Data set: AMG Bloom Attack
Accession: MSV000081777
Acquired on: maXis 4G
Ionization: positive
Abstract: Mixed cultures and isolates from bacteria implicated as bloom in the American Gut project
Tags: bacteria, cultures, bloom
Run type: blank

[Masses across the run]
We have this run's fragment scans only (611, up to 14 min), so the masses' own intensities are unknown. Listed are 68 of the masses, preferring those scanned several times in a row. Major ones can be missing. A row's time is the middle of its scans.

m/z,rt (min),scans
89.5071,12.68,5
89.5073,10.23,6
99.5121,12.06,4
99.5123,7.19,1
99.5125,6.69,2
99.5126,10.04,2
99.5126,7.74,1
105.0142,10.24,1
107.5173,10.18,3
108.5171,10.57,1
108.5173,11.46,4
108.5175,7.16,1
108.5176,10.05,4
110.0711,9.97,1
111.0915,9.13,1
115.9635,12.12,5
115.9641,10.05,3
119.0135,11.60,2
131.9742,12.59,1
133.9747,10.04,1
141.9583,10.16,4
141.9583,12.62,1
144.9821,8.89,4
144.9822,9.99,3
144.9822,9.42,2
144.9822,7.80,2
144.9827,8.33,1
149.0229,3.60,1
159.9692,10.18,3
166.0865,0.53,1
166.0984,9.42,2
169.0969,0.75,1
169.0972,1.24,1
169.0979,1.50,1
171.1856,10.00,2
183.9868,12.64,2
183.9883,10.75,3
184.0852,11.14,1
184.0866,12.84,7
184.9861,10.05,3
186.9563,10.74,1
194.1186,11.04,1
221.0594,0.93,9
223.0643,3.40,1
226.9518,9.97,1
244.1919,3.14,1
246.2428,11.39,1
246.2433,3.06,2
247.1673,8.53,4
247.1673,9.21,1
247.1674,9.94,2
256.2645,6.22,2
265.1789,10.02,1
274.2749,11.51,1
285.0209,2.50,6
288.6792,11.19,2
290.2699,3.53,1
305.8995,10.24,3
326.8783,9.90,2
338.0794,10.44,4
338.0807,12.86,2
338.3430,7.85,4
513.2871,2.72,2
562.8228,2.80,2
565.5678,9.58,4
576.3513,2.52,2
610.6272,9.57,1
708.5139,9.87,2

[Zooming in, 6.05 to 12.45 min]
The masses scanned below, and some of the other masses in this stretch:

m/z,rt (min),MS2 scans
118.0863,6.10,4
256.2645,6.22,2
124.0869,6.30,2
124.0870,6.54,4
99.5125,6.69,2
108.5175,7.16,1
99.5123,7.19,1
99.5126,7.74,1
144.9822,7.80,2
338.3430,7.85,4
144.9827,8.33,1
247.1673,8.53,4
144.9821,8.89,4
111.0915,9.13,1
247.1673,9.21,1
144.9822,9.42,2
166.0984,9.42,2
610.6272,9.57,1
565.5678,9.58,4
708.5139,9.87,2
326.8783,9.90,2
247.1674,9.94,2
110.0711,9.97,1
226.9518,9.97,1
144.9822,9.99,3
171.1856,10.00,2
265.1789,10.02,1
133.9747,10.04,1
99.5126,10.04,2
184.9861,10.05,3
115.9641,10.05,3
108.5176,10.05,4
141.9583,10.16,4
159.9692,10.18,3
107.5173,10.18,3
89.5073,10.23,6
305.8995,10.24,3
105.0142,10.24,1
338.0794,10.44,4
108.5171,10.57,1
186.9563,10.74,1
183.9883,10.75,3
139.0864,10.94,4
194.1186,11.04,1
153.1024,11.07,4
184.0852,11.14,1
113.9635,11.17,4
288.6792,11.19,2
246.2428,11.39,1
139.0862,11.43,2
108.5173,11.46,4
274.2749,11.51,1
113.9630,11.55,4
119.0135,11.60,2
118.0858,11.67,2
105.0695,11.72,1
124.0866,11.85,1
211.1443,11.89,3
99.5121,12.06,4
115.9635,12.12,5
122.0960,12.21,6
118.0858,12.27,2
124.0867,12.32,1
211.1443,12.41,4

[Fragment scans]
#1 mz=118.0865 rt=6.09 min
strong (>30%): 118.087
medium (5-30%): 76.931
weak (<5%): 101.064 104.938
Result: Best ion formula, uncertain: C5H12NO2+.

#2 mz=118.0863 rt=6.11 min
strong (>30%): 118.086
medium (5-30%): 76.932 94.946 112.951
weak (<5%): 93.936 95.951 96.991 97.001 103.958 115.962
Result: Best ion formula, uncertain: C5H12NO2+. This scan alone may not settle the call.

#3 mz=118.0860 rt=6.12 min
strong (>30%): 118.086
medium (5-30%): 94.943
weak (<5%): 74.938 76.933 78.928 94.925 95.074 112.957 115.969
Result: Best ion formula, uncertain: C5H12NO2+.

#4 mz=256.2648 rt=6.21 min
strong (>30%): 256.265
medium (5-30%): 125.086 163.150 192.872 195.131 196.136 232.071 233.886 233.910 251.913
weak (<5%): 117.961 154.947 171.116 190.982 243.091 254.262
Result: Best ion formula, uncertain: C16H34NO+. This scan alone may not settle the call.

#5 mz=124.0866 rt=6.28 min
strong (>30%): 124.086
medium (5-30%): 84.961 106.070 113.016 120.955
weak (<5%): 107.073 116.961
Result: Best ion formula, uncertain: C6H10N3+. This scan alone may not settle the call.

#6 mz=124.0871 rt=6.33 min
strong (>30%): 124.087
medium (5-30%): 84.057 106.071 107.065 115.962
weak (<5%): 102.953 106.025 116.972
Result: Composition C6H10N3+; not identified further. This scan alone may not settle the call.

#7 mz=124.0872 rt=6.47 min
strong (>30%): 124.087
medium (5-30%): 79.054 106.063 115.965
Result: Ion C6H10N3+, likely [M+H]+ of C6H9N3; structure open.

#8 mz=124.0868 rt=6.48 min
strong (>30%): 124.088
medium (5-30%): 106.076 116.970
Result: Composition C6H10N3+; not identified further. This scan alone may not settle the call.

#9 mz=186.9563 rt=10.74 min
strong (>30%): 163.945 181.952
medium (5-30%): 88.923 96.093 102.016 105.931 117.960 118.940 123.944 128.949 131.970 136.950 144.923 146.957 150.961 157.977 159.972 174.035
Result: Best ion formula, uncertain: C4H5Cl2O4+. This scan alone may not settle the call. Much of the strong signal is not assigned to this ion.

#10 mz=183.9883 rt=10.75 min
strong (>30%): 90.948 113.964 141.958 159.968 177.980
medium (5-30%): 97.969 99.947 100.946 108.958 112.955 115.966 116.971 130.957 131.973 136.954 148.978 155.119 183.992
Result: Reads as inorganic or metal-containing ion.

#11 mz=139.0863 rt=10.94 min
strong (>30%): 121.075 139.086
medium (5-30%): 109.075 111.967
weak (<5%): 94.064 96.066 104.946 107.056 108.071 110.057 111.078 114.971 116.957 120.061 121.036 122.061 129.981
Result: Ion C7H11N2O+, likely [M+H]+ of C7H10N2O; structure open.
Chance of each structure for C7H10N2O [M+H]+: 5% 2-(2-methylidene-1H-pyrazin-3-yl)ethanol, C=C1NC=CN=C1CCO | 5% (3-amino-5-methyl-4-pyridinyl)methanol, Cc1cncc(N)c1CO | 5% 2-(6-methylpyrazin-2-yl)ethanol, Cc1cncc(CCO)n1 | 85% none of these

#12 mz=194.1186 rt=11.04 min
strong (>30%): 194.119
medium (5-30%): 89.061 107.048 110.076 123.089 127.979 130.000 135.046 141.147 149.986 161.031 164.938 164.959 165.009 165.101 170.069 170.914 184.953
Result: Best ion formula, uncertain: C11H16NO2+. This scan alone may not settle the call. Much of the strong signal is not assigned to this ion.

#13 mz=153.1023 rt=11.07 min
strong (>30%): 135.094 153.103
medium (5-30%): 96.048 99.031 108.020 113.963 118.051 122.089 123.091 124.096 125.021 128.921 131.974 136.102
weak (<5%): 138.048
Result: Composition C8H13N2O+; not identified further. This scan alone may not settle the call.

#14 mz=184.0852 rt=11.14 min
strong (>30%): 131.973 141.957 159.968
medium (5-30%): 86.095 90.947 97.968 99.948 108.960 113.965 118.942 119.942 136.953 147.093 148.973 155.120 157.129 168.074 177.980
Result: Reads as inorganic or metal-containing ion. This scan alone may not settle the call.

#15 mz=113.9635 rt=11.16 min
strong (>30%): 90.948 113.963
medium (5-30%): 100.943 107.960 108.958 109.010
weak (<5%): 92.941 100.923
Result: Reads as inorganic or metal-containing ion.

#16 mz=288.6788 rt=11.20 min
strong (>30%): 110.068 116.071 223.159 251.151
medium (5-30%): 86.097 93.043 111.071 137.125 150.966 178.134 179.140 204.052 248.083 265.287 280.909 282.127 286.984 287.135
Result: Small ions: 86.097 C5H12N+. Possible markers: 86.097 (leucine or isoleucine immonium).

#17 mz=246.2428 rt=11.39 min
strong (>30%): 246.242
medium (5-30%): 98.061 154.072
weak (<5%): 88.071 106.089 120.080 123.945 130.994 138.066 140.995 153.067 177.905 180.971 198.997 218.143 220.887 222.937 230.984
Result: Best ion formula, uncertain: C14H32NO2+. This scan alone may not settle the call.

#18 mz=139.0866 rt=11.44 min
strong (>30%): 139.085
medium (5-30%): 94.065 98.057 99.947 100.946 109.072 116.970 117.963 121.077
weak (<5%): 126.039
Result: Neutral losses: H2O to 121.077, CH3NO to 94.065.

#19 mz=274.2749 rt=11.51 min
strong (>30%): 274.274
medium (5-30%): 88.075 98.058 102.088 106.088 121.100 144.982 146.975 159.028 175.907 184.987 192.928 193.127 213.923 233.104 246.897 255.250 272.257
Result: Best ion formula, uncertain: C16H36NO2+.

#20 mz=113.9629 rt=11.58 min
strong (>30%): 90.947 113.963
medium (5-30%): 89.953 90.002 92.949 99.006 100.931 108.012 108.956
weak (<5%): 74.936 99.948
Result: Reads as inorganic or metal-containing ion.

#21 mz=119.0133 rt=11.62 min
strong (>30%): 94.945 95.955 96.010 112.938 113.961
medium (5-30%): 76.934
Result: Reads as inorganic or metal-containing ion.

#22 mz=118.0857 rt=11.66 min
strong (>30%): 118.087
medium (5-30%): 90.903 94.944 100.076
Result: Best ion formula, uncertain: C5H12NO2+.

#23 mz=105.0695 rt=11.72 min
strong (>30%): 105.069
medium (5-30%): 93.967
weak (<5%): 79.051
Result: Composition C8H9+; not identified further. This scan alone may not settle the call.

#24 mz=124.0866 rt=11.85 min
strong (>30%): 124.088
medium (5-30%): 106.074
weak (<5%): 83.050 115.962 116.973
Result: Composition C6H10N3+; not identified further. This scan alone may not settle the call.

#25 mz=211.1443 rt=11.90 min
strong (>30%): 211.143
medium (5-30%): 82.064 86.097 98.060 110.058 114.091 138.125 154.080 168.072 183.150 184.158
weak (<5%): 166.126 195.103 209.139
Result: Ion C11H19N2O2+, likely [M+H]+ of C11H18N2O2; structure open. Likely class: Carboxylic acids and derivatives.
Chance of each structure for C11H18N2O2 [M+H]+: 30% Cyclo(proline-leucine), CC(C)CC1NC(=O)C2CCCN2C1=O | 14% CCCCC1NC(=O)C2CCCN2C1=O | 56% none of these

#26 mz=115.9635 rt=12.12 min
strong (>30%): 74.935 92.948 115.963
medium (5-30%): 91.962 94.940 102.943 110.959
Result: Reads as inorganic or metal-containing ion.

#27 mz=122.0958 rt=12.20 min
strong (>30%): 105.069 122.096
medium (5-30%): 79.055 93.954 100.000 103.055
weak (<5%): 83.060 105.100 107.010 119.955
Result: Composition C8H12N+; not identified further. This scan alone may not settle the call.

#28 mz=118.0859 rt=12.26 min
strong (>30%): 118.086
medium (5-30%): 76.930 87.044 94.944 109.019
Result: Composition C5H12NO2+; not identified further. This scan alone may not settle the call.

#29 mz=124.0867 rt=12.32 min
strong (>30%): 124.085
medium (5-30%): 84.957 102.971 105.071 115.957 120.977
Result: Best ion formula, uncertain: C6H10N3+. This scan alone may not settle the call.

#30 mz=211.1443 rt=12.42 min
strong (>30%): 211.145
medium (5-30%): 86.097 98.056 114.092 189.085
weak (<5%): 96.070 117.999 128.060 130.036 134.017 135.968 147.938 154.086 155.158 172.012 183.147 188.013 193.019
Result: Ion C11H19N2O2+, likely [M+H]+ of C11H18N2O2; structure open.

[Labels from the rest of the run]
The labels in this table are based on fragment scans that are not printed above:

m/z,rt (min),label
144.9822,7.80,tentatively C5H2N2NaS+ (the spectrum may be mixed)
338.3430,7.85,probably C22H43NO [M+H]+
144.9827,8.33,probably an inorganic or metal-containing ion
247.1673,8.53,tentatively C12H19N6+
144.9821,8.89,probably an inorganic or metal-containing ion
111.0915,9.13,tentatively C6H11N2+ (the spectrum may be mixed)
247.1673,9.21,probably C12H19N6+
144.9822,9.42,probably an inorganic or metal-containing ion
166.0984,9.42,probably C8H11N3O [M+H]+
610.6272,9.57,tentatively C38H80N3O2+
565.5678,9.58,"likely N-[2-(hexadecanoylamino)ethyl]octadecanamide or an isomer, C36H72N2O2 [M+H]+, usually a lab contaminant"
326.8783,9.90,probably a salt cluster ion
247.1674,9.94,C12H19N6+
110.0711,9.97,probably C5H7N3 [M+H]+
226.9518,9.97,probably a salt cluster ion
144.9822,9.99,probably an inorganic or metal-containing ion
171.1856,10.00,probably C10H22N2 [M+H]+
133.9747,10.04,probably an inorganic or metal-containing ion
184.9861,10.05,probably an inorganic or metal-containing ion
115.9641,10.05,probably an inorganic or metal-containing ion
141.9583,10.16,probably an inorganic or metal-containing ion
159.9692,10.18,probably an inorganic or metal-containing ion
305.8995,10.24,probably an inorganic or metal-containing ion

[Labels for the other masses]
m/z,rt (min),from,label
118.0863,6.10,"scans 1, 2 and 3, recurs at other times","tentatively C5H12NO2+ (perhaps background, or a peak's tail)"
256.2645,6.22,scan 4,tentatively C16H34NO+
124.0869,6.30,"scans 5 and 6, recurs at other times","tentatively C6H10N3+ (perhaps background, or a peak's tail)"
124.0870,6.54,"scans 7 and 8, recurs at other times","probably C6H9N3 [M+H]+ (perhaps background, or a peak's tail)"
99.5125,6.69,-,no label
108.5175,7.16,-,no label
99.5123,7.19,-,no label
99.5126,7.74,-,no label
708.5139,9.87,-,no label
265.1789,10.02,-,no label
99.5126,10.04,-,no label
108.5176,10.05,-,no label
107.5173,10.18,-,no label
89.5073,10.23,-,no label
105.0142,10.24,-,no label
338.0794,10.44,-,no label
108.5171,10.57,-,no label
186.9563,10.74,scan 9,tentatively C4H5Cl2O4+ (the spectrum may be mixed)
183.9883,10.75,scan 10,probably an inorganic or metal-containing ion
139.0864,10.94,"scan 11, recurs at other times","probably C7H10N2O [M+H]+ (perhaps background, or a peak's tail)"
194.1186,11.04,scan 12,tentatively C11H16NO2+ (the spectrum may be mixed)
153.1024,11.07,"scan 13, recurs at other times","probably C8H13N2O+ (perhaps background, or a peak's tail)"
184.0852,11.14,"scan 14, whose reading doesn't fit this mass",no label
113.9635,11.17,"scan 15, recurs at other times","probably an inorganic or metal-containing ion (perhaps background, or a peak's tail)"
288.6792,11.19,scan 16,no label
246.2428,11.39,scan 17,tentatively C14H32NO2+
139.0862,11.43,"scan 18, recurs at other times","no label (perhaps background, or a peak's tail)"
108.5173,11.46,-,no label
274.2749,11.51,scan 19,tentatively C16H36NO2+
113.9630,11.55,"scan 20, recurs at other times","probably an inorganic or metal-containing ion (perhaps background, or a peak's tail)"
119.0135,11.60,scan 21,probably an inorganic or metal-containing ion
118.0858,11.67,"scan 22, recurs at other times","tentatively C5H12NO2+ (perhaps background, or a peak's tail)"
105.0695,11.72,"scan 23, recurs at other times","probably C8H9+ (perhaps background, or a peak's tail)"
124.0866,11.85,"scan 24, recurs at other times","probably C6H10N3+ (perhaps background, or a peak's tail)"
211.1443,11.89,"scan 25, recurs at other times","probably C11H18N2O2 [M+H]+ (perhaps background, or a peak's tail)"
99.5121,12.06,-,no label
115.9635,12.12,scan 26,probably an inorganic or metal-containing ion
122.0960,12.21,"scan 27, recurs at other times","probably C8H12N+ (perhaps background, or a peak's tail)"
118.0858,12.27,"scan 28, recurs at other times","probably C5H12NO2+ (perhaps background, or a peak's tail)"
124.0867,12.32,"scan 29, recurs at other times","tentatively C6H10N3+ (perhaps background, or a peak's tail)"
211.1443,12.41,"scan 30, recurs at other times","probably C11H18N2O2 [M+H]+ (perhaps background, or a peak's tail)"